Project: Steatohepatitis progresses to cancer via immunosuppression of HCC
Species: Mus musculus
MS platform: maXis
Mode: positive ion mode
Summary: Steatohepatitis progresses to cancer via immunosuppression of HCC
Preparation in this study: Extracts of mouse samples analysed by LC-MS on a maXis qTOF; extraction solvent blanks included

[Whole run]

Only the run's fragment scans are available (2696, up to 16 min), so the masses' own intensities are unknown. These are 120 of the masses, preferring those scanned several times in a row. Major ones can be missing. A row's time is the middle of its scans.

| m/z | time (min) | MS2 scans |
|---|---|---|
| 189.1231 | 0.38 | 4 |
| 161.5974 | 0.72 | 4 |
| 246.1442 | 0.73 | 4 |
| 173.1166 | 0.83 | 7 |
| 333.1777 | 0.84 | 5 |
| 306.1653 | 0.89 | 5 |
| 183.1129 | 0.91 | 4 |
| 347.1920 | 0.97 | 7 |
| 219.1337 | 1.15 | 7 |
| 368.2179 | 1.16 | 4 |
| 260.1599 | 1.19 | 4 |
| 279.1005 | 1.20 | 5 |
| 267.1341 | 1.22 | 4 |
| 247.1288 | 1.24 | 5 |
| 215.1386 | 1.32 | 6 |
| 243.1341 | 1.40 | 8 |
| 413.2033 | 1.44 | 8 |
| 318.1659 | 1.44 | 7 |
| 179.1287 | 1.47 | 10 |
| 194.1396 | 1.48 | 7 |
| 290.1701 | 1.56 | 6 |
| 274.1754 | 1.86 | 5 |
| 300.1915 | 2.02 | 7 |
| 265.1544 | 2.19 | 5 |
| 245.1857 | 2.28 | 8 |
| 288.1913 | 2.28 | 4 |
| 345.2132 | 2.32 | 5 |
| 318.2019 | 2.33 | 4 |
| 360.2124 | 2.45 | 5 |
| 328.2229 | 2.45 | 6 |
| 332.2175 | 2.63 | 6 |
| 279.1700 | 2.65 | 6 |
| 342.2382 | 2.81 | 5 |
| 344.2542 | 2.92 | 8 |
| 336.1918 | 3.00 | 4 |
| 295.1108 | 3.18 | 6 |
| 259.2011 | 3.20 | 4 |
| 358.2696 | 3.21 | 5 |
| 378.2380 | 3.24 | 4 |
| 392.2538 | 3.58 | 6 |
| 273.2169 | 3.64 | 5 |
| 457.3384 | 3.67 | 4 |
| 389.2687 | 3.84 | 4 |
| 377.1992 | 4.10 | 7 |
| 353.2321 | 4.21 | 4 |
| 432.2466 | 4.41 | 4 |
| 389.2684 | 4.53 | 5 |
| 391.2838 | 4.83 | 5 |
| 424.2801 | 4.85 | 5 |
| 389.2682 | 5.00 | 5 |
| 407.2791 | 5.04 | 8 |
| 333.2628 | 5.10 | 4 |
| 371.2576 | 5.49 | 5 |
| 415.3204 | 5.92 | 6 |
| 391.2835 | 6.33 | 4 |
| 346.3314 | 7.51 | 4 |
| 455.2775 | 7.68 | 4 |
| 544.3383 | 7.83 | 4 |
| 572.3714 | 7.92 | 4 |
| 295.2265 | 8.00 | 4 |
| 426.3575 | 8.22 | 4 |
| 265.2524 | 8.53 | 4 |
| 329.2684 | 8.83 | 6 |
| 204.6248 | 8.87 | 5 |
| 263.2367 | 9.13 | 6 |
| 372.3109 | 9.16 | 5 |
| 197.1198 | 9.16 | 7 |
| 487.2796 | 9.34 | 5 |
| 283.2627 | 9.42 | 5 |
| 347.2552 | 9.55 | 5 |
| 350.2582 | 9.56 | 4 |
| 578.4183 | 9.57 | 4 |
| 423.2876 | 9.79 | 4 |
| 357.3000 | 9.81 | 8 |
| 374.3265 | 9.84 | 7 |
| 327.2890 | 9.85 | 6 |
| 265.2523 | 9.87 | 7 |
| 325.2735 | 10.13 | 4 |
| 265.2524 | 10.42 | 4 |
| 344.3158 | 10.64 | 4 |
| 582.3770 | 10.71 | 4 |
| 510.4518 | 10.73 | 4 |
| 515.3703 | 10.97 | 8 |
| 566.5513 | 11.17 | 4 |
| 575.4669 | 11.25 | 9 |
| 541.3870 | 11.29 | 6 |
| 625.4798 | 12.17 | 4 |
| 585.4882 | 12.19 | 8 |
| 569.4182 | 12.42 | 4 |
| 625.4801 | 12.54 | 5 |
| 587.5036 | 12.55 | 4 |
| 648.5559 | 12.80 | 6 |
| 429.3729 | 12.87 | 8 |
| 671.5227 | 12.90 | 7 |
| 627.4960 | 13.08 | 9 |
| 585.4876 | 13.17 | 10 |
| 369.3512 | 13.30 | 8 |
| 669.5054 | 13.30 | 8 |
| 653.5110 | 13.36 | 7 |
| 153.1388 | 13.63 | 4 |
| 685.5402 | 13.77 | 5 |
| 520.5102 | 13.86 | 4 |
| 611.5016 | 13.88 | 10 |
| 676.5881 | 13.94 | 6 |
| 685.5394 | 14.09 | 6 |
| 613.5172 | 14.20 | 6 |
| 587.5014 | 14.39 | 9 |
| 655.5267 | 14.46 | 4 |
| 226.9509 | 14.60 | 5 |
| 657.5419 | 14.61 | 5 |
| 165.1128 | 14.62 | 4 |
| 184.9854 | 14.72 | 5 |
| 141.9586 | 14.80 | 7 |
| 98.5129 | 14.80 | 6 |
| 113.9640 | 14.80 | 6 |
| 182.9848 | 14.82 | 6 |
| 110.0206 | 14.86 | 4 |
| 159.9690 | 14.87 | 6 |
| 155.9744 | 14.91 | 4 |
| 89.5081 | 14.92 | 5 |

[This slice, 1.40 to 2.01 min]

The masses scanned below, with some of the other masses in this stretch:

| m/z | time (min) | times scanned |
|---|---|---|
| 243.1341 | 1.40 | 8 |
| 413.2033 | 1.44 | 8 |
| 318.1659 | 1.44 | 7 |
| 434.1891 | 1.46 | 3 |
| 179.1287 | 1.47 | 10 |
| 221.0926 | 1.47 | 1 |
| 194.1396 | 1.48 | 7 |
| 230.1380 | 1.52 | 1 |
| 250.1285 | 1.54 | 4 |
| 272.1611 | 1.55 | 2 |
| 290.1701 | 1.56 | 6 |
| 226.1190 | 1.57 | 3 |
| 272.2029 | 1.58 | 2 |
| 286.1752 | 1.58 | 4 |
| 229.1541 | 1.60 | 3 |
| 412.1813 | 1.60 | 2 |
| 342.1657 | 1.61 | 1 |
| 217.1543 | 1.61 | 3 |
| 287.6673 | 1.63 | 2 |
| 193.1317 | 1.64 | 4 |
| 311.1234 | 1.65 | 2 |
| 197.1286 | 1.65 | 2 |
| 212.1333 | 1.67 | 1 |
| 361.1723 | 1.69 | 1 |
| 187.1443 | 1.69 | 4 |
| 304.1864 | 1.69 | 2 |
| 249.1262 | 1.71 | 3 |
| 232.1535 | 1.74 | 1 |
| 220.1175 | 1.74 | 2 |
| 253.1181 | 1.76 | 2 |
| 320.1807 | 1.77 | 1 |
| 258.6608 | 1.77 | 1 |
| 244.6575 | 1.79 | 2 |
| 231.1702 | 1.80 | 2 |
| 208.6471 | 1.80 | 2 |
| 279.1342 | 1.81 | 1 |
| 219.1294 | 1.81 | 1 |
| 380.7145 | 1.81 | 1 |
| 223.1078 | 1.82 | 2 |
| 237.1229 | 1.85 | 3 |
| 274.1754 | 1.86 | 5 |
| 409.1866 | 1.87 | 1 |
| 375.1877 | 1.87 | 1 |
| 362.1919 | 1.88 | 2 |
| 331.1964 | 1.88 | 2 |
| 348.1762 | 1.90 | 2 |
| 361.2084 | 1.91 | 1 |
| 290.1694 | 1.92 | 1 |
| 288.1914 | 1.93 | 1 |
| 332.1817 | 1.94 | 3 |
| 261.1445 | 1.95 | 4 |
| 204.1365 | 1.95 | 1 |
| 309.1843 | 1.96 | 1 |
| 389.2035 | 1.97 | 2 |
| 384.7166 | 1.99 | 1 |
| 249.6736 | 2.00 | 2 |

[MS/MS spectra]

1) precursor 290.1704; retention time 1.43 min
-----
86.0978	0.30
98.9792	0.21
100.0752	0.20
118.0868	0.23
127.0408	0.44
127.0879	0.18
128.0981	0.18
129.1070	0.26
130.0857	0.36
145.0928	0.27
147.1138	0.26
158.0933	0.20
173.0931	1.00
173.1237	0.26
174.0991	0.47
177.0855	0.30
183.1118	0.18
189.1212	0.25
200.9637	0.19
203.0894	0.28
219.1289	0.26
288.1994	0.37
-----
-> Best ion formula, uncertain: C12H24N3O5+. A better scan would help confirm this.

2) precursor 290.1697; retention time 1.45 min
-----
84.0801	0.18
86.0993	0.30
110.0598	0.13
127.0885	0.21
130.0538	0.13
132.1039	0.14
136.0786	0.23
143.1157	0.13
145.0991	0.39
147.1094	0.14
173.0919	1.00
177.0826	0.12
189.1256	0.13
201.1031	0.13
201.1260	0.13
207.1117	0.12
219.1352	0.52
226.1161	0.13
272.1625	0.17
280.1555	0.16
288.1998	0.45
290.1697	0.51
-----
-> Best ion formula, uncertain: C12H24N3O5+. A better scan would help confirm this.

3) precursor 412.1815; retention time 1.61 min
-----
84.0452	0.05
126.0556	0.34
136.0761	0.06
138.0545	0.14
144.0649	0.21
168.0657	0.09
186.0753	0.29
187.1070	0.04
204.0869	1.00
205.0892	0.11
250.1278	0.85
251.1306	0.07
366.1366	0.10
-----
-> Likely formula C16H29NO11 ([M+H]+, ion C16H30NO11+). (p = 0.99).
Ranked candidates for C16H29NO11 [M+H]+: CCOC1OC(CO)C(O)C(OC2OC(CO)C(O)C(O)C2O)C1NC(C)=O (in silico), p=16%; CCOC1OC(CO)C(O)C(OC2OC(CO)C(O)C(O)C2NC(C)=O)C1O, p=3%; not listed, p=81%
Peak assignments: 250.1278 = C10H20NO6+; 204.0869 = C8H14NO5+; 186.0753 = C8H12NO4+; 168.0657 = C8H10NO3+; 144.0649 = C6H10NO3+; 138.0545 = C7H8NO2+; 136.0761 = C8H10NO+; 126.0556 = C6H8NO2+; 84.0452 = C4H6NO+

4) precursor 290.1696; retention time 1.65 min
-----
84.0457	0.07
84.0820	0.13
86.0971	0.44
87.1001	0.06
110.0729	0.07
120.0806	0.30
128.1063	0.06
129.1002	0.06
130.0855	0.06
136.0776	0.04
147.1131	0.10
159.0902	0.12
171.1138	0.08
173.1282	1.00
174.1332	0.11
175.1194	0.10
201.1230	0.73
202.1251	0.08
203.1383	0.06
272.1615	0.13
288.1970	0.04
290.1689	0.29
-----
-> Likely formula C12H23N3O5 ([M+H]+, ion C12H24N3O5+). (p = 0.97).
Peak assignments: 290.1689 = precursor; 272.1615 = C12H22N3O4+ (H2O lost); 203.1383 = C9H19N2O3+ (C3H5NO2 lost); 201.1230 = C9H17N2O3+ (C3H7NO2 lost); 173.1282 = C8H17N2O2+; 171.1138 = C8H15N2O2+; 147.1131 = C6H15N2O2+; 130.0855 = C6H12NO2+; 128.1063 = C7H14NO+; 120.0806 = C8H10N+; 86.0971 = C5H12N+

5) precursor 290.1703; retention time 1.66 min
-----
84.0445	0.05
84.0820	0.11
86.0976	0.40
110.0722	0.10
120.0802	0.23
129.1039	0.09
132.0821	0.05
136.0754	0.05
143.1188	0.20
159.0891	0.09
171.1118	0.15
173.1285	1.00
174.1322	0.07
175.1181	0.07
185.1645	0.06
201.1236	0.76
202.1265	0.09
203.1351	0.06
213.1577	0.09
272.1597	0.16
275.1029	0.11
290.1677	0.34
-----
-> Likely formula C12H23N3O5 ([M+H]+, ion C12H24N3O5+). (p = 0.98).
Peak assignments: 272.1597 = C12H22N3O4+ (H2O lost); 201.1236 = C9H17N2O3+ (C3H7NO2 lost); 185.1645 = C10H21N2O+; 173.1285 = C8H17N2O2+; 143.1188 = C7H15N2O+; 136.0754 = C8H10NO+; 120.0802 = C8H10N+; 110.0722 = C5H8N3+; 84.0445 = C4H6NO+

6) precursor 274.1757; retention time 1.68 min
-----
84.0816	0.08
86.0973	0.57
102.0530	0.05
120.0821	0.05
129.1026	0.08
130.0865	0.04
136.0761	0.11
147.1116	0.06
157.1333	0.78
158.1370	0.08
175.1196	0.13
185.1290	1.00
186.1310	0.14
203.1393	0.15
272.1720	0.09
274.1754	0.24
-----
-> Likely formula C12H23N3O4 ([M+H]+, ion C12H24N3O4+). (p = 0.90).
Peak assignments: 203.1393 = C9H19N2O3+ (C3H5NO lost); 185.1290 = C9H17N2O2+ (C3H7NO2 lost); 157.1333 = C8H17N2O+; 136.0761 = C8H10NO+; 130.0865 = C6H12NO2+; 129.1026 = C6H13N2O+; 86.0973 = C5H12N+; 84.0816 = C5H10N+

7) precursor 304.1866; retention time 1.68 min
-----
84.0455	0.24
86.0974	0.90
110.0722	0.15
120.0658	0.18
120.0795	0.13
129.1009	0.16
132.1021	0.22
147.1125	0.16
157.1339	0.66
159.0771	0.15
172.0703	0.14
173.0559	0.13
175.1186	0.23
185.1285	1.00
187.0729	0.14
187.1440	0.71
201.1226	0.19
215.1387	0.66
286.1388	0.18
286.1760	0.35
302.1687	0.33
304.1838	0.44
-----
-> Likely formula C13H25N3O5 ([M+H]+, ion C13H26N3O5+). (p = 0.92).
Peak assignments: 304.1838 = precursor; 286.1760 = C13H24N3O4+ (H2O lost); 215.1387 = C10H19N2O3+ (C3H7NO2 lost); 201.1226 = C9H17N2O3+; 187.1440 = C9H19N2O2+; 185.1285 = C9H17N2O2+; 173.0559 = C6H9N2O4+; 159.0771 = C6H11N2O3+; 157.1339 = C8H17N2O+; 147.1125 = C6H15N2O2+; 132.1021 = C6H14NO2+; 120.0658 = C4H10NO3+; 110.0722 = C5H8N3+; 86.0974 = C5H12N+

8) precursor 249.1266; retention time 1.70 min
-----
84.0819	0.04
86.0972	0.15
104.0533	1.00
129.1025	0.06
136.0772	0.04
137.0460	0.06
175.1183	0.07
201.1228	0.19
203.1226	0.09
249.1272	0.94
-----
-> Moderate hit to met-val, CSCCC(N)C(=O)NC(C(=O)O)C(C)C; C10H20N2O3S as [M+H]+. The formula is firmer than the structure. (Organic acids and derivatives > Carboxylic acids and derivatives).
Peak assignments: 249.1272 = precursor; 201.1228 = C9H17N2O3+ (CH4S lost); 129.1025 = C6H13N2O+; 104.0533 = C4H10NS+; 86.0972 = C5H12N+; 84.0819 = C5H10N+

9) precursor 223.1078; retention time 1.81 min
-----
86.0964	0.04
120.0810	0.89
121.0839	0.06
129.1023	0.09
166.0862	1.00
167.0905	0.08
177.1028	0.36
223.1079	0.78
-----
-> Neutral formula C11H14N2O3 ([M+H]+); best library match Glycyl-L-phenylalanine, SMILES NCC(=O)NC(Cc1ccccc1)C(=O)O. Belongs to Organic acids and derivatives > Carboxylic acids and derivatives.
Peak assignments: 223.1079 = precursor; 177.1028 = C10H13N2O+ (CH2O2 lost); 166.0862 = C9H12NO2+ (*NC(Cc1ccccc1)C(=O)O); 120.0810 = C8H10N+ phenylalanine immonium

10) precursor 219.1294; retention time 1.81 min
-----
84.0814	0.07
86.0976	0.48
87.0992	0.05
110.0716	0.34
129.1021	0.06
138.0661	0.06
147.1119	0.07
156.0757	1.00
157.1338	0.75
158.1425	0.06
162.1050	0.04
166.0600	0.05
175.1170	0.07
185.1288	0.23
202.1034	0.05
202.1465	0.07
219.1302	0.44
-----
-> Small ions: 157.1338 C8H17N2O+, 84.0814 C5H10N+. No formula scored well. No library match.

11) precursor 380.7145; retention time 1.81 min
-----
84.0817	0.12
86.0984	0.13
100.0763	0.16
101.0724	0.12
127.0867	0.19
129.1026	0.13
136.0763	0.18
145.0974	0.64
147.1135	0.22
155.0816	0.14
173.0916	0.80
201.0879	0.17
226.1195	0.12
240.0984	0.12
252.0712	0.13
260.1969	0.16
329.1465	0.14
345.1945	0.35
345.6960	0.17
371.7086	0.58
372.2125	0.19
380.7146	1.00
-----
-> Small ions: 173.0916 C7H13N2O3+, 155.0816 C7H11N2O2+, 145.0974 C6H13N2O2+, 136.0763 C8H10NO+, 129.1026 C6H13N2O+, 127.0867 C6H11N2O+, 100.0763 C5H10NO+. Possible markers: 136.0763 (tyrosine immonium). No formula scored well. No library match.

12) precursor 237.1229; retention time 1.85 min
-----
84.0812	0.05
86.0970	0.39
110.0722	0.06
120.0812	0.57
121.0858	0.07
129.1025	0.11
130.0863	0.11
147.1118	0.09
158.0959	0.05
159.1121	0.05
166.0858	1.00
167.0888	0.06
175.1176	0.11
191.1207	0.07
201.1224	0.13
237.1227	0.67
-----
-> Likely formula C12H16N2O3 ([M+H]+, ion C12H17N2O3+). (p = 0.96).
Ranked candidates for C12H16N2O3 [M+H]+: Ala-phe, CC(N)C(=O)NC(Cc1ccccc1)C(=O)O, p=26%; beta-Ala-Phe, NCCC(=O)NC(Cc1ccccc1)C(=O)O, p=5%; 2-[[2-(methylamino)acetyl]amino]-3-phenylpropanoic acid, CNCC(=O)NC(Cc1ccccc1)C(=O)O (in silico), p=3%; not listed, p=66%
Peak assignments: 237.1227 = precursor; 166.0858 = C9H12NO2+ (C3H5NO lost); 158.0959 = C11H12N+ (CH5NO3 lost); 130.0863 = C6H12NO2+; 129.1025 = C6H13N2O+; 120.0812 = C8H10N+; 86.0970 = C5H12N+; 84.0812 = C5H10N+

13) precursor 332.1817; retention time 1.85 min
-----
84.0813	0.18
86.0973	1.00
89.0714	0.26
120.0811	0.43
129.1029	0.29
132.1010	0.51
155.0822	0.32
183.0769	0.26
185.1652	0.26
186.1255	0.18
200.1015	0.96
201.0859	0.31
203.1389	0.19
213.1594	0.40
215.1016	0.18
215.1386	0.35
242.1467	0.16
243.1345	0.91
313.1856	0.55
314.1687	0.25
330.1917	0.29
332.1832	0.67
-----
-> Likely formula C14H25N3O6 ([M+H]+, ion C14H26N3O6+). (p = 0.90).
Peak assignments: 332.1832 = precursor; 243.1345 = C11H19N2O4+ (C3H7NO2 lost); 215.1386 = C10H19N2O3+; 213.1594 = C11H21N2O2+; 203.1389 = C9H19N2O3+; 185.1652 = C10H21N2O+; 183.0769 = C8H11N2O3+; 155.0822 = C7H11N2O2+; 129.1029 = C6H13N2O+; 120.0811 = C8H10N+; 89.0714 = C3H9N2O+; 86.0973 = C5H12N+; 84.0813 = C5H10N+

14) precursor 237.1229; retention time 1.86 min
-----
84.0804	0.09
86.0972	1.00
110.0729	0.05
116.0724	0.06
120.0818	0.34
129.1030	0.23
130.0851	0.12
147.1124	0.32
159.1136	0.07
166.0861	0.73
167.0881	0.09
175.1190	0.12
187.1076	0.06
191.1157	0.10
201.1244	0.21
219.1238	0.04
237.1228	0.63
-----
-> Likely formula C12H16N2O3 ([M+H]+, ion C12H17N2O3+). (p = 0.91). Class: Carboxylic acids and derivatives.
Peak assignments: 237.1228 = precursor; 187.1076 = C8H15N2O3+ (C4H2 lost); 166.0861 = C9H12NO2+ (C3H5NO lost); 129.1030 = C6H13N2O+; 120.0818 = C8H10N+; 86.0972 = C5H12N+; 84.0804 = C5H10N+

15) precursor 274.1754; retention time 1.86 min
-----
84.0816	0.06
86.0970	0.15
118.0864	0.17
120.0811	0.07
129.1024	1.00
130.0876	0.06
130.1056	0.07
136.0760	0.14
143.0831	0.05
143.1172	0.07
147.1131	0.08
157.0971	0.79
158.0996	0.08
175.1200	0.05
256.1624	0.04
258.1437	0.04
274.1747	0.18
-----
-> Likely formula C12H23N3O4 ([M+H]+, ion C12H24N3O4+). (p = 0.97).
Peak assignments: 274.1747 = precursor; 157.0971 = C7H13N2O2+; 147.1131 = C6H15N2O2+; 143.1172 = C7H15N2O+; 136.0760 = C8H10NO+; 129.1024 = C6H13N2O+; 120.0811 = C8H10N+; 118.0864 = C5H12NO2+; 86.0970 = C5H12N+; 84.0816 = C5H10N+

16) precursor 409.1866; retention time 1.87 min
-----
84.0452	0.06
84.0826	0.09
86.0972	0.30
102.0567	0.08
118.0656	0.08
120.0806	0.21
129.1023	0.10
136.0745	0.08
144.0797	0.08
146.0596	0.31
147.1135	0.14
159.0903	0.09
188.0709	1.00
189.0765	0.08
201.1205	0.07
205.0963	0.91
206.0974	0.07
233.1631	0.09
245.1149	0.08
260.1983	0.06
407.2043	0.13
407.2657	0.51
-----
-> Composition C22H25N4O4+; not identified further. A better scan would help confirm this. (p = 0.94).
Peak assignments: 188.0709 = C11H10NO2+; 147.1135 = C6H15N2O2+; 146.0596 = C9H8NO+; 129.1023 = C6H13N2O+; 120.0806 = C8H10N+; 118.0656 = C8H8N+; 86.0972 = C5H12N+; 84.0452 = C4H6NO+

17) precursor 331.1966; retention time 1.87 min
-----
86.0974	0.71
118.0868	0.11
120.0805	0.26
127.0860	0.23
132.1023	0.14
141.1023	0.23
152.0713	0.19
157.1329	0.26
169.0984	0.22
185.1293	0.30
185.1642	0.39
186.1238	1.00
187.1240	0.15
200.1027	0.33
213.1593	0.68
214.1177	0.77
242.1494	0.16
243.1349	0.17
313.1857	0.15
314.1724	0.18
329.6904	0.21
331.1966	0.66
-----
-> Likely formula C14H26N4O5 ([M+H]+, ion C14H27N4O5+). (p = 0.95).
Peak assignments: 331.1966 = precursor; 314.1724 = C14H24N3O5+ (NH3 lost); 243.1349 = C11H19N2O4+ (C3H8N2O lost); 242.1494 = C11H20N3O3+ (C3H7NO2 lost); 213.1593 = C11H21N2O2+; 200.1027 = C8H14N3O3+; 187.1240 = C12H15N2+; 186.1238 = C8H16N3O2+; 185.1642 = C10H21N2O+; 185.1293 = C9H17N2O2+; 157.1329 = C8H17N2O+; 152.0713 = C8H10NO2+; 141.1023 = C7H13N2O+; 132.1023 = C6H14NO2+; 127.0860 = C6H11N2O+; 120.0805 = C8H10N+; 118.0868 = C5H12NO2+; 86.0974 = C5H12N+

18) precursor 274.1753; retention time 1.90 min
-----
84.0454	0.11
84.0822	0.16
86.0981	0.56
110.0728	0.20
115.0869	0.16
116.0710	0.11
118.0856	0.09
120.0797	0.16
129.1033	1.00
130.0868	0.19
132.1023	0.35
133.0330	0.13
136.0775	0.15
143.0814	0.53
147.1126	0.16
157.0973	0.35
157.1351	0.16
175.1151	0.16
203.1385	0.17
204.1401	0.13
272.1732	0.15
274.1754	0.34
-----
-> Likely formula C12H23N3O4 ([M+H]+, ion C12H24N3O4+). A better scan would help confirm this. (p = 0.75).
Ranked candidates for C12H23N3O4 [M+H]+: Ala-Ala-Leu, CC(C)CC(NC(=O)C(C)NC(=O)C(C)N)C(=O)O, p=25%; Ala-Ala-Ile, CCC(C)C(NC(=O)C(C)NC(=O)C(C)N)C(=O)O, p=6%; not listed, p=69%
Peak assignments: 203.1385 = C9H19N2O3+ (C3H5NO lost); 157.0973 = C7H13N2O2+; 147.1126 = C6H15N2O2+; 143.0814 = C6H11N2O2+; 132.1023 = C6H14NO2+; 130.0868 = C6H12NO2+; 129.1033 = C6H13N2O+; 118.0856 = C5H12NO2+; 116.0710 = C5H10NO2+; 115.0869 = C5H11N2O+; 84.0454 = C4H6NO+

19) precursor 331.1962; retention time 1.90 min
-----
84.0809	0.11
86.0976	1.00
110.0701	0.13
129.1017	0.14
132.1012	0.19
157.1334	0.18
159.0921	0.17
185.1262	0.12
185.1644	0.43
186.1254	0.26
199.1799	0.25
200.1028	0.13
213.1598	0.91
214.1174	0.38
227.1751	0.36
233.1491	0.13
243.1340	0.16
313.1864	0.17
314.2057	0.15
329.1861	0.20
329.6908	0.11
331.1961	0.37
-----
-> Likely formula C14H26N4O5 ([M+H]+, ion C14H27N4O5+). (p = 0.96).
Peak assignments: 331.1961 = precursor; 313.1864 = C14H25N4O4+ (H2O lost); 243.1340 = C11H19N2O4+ (C3H8N2O lost); 233.1491 = C10H21N2O4+ (C4H6N2O lost); 227.1751 = C12H23N2O2+; 213.1598 = C11H21N2O2+; 200.1028 = C8H14N3O3+; 199.1799 = C11H23N2O+; 185.1644 = C10H21N2O+; 159.0921 = C10H11N2+; 157.1334 = C8H17N2O+; 132.1012 = C6H14NO2+; 129.1017 = C6H13N2O+; 84.0809 = C5H10N+

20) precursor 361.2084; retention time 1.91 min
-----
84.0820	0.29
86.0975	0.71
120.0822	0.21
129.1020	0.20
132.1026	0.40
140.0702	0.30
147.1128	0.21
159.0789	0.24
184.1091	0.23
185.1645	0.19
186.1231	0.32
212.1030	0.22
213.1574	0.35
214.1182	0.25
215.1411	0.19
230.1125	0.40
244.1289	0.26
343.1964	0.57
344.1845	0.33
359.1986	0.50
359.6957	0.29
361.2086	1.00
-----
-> Best ion formula, uncertain: C15H29N4O6+. Another ion of the same compound would help confirm this. (p = 0.67).
Peak assignments: 361.2086 = precursor; 244.1289 = C10H18N3O4+; 215.1411 = C13H17N3+•; 214.1182 = C9H16N3O3+; 212.1030 = C9H14N3O3+; 186.1231 = C8H16N3O2+; 185.1645 = C10H21N2O+; 184.1091 = C8H14N3O2+; 159.0789 = C9H9N3+•; 147.1128 = C6H15N2O2+; 140.0702 = C7H10NO2+; 132.1026 = C6H14NO2+; 129.1020 = C6H13N2O+; 86.0975 = C5H12N+

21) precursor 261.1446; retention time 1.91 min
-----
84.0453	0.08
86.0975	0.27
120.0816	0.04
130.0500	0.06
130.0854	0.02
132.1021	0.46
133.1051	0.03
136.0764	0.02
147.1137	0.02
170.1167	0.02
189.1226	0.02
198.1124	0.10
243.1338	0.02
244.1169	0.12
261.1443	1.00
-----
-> Neutral formula C11H20N2O5 ([M+H]+); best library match gamma-Glutamylleucine, SMILES CC(C)CC(NC(=O)CCC(N)C(=O)O)C(=O)O. Stereochemistry is not determined. Class: Organic acids and derivatives > Carboxylic acids and derivatives.
Peak assignments: 261.1443 = precursor; 243.1338 = C11H19N2O4+ (H2O lost); 198.1124 = C10H16NO3+ (CH5NO2 lost); 132.1021 = C6H14NO2+; 130.0500 = C5H8NO3+; 86.0975 = C5H12N+; 84.0453 = C4H6NO+

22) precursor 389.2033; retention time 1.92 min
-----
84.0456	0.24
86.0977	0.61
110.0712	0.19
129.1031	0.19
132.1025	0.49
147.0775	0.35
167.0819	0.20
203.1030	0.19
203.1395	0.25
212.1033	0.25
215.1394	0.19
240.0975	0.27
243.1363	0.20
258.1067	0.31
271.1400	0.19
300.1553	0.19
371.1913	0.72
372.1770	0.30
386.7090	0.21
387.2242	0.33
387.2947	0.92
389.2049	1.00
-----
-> Likely formula C16H28N4O7 ([M+H]+, ion C16H29N4O7+). (p = 0.74).
Peak assignments: 389.2049 = precursor; 372.1770 = C16H26N3O7+ (NH3 lost); 371.1913 = C16H27N4O6+ (H2O lost); 300.1553 = C13H22N3O5+ (C3H7NO2 lost); 271.1400 = C11H19N4O4+; 243.1363 = C14H17N3O+•; 240.0975 = C10H14N3O4+; 215.1394 = C10H19N2O3+; 212.1033 = C9H14N3O3+; 203.1395 = C9H19N2O3+; 203.1030 = C8H15N2O4+; 167.0819 = C8H11N2O2+; 147.0775 = C5H11N2O3+; 132.1025 = C6H14NO2+; 129.1031 = C6H13N2O+; 110.0712 = C5H8N3+

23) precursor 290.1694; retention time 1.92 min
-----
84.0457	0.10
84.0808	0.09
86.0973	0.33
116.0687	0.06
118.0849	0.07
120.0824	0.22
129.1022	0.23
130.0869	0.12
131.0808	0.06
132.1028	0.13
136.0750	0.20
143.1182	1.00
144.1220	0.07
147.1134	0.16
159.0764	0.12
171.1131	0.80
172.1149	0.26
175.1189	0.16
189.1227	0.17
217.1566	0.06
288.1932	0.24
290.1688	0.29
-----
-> Best ion formula, uncertain: C12H24N3O5+. A better scan would help confirm this. (p = 0.87).
Ranked candidates for C12H23N3O5 [M+H]+: Ala-Ser-Ile, CCC(C)C(NC(=O)C(CO)NC(=O)C(C)N)C(=O)O, p=24%; Ser-Ala-Ile, CCC(C)C(NC(=O)C(C)NC(=O)C(N)CO)C(=O)O, p=9%; not listed, p=67%
Peak assignments: 290.1688 = precursor; 189.1227 = C8H17N2O3+; 171.1131 = C8H15N2O2+; 159.0764 = C6H11N2O3+; 147.1134 = C6H15N2O2+; 143.1182 = C7H15N2O+; 136.0750 = C8H10NO+; 132.1028 = C6H14NO2+; 131.0808 = C5H11N2O2+; 130.0869 = C6H12NO2+; 129.1022 = C6H13N2O+; 86.0973 = C5H12N+; 84.0808 = C5H10N+

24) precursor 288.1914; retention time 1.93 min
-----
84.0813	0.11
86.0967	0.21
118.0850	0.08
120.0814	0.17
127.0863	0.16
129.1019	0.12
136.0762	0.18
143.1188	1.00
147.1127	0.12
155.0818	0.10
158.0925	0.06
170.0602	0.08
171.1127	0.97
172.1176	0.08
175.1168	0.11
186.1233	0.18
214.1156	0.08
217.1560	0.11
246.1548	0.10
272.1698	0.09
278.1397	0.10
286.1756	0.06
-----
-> Likely formula C13H25N3O4 ([M+H]+, ion C13H26N3O4+). (p = 0.96).
Ranked candidates for C13H25N3O4 [M+H]+: Gly-Leu-Val, CC(C)CC(NC(=O)CN)C(=O)NC(C(=O)O)C(C)C, p=6%; Gly-Ile-Val, CCC(C)C(NC(=O)CN)C(=O)NC(C(=O)O)C(C)C, p=4%; not listed, p=90%
Peak assignments: 186.1233 = C8H16N3O2+; 171.1127 = C8H15N2O2+; 158.0925 = C6H12N3O2+; 155.0818 = C7H11N2O2+; 147.1127 = C6H15N2O2+; 143.1188 = C7H15N2O+; 136.0762 = C8H10NO+; 129.1019 = C6H13N2O+; 127.0863 = C6H11N2O+; 120.0814 = C8H10N+; 86.0967 = C5H12N+; 84.0813 = C5H10N+

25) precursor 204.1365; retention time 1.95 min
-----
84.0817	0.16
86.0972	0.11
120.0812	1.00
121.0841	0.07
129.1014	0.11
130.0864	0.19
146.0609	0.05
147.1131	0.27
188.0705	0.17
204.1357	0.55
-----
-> Small ions: 147.1131 C6H15N2O2+, 86.0972 C5H12N+. No formula scored well. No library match.

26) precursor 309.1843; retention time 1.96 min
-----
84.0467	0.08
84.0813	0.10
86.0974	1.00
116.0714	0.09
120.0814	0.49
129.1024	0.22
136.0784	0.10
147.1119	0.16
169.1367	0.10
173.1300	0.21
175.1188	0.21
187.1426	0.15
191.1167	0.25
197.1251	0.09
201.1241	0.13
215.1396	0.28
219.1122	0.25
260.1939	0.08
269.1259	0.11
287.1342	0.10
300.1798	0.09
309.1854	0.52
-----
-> Small ions: 129.1024 C6H13N2O+, 120.0814 C8H10N+, 116.0714 C5H10NO2+, 84.0813 C5H10N+. Possible markers: 120.0814 (phenylalanine immonium). No formula scored well. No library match.

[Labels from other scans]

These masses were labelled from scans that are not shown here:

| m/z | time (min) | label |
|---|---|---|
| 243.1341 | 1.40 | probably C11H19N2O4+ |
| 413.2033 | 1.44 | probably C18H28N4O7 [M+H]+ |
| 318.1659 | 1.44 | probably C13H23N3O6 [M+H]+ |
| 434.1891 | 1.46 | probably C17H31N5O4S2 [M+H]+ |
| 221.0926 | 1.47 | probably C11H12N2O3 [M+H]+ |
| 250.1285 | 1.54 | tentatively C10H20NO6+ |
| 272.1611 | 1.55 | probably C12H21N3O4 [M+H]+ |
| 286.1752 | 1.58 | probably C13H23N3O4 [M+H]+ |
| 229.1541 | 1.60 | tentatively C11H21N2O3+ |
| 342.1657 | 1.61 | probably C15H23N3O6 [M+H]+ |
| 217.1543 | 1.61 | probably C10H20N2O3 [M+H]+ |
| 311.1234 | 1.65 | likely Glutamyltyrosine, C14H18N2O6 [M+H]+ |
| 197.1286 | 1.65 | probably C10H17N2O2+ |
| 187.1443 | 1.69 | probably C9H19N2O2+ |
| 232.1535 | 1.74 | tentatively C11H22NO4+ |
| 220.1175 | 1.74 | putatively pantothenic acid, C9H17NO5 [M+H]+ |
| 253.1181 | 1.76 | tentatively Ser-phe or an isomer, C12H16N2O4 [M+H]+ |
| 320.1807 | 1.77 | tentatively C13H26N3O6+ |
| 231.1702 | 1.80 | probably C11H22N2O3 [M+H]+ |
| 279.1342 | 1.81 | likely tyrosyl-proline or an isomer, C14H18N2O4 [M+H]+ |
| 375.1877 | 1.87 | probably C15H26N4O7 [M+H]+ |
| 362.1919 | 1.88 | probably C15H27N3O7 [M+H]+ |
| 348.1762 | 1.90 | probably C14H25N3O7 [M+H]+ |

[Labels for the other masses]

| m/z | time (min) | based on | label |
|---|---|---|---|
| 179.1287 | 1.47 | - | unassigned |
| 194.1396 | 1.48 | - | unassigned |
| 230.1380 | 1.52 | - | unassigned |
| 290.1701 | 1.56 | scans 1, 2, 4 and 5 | probably C12H23N3O5 [M+H]+ |
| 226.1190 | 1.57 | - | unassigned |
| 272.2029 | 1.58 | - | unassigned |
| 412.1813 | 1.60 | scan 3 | probably C16H29NO11 [M+H]+ |
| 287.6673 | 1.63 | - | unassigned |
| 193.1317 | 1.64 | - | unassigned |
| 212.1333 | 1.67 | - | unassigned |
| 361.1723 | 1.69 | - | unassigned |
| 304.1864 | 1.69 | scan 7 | probably C13H25N3O5 [M+H]+ |
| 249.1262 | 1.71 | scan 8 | tentatively met-val or an isomer, C10H20N2O3S [M+H]+ |
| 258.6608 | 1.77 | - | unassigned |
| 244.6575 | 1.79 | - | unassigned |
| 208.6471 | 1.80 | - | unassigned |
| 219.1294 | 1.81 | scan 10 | unassigned |
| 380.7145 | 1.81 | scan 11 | unassigned |
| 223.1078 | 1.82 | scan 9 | putatively Glycyl-L-phenylalanine, C11H14N2O3 [M+H]+ |
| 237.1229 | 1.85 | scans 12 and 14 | probably C12H16N2O3 [M+H]+ |
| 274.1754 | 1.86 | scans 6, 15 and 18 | probably C12H23N3O4 [M+H]+ |
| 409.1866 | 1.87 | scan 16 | probably C22H25N4O4+ |
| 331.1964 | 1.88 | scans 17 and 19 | probably C14H26N4O5 [M+H]+ |
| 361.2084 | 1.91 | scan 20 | tentatively C15H29N4O6+ |
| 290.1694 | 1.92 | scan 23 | tentatively C12H24N3O5+ |
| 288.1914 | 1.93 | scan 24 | probably C13H25N3O4 [M+H]+ |
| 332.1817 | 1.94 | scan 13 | probably C14H25N3O6 [M+H]+ |
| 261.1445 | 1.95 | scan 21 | putatively gamma-Glutamylleucine or an isomer, C11H20N2O5 [M+H]+ |
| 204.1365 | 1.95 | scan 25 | unassigned |
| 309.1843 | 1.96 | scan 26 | unassigned |
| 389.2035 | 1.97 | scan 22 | probably C16H28N4O7 [M+H]+ |
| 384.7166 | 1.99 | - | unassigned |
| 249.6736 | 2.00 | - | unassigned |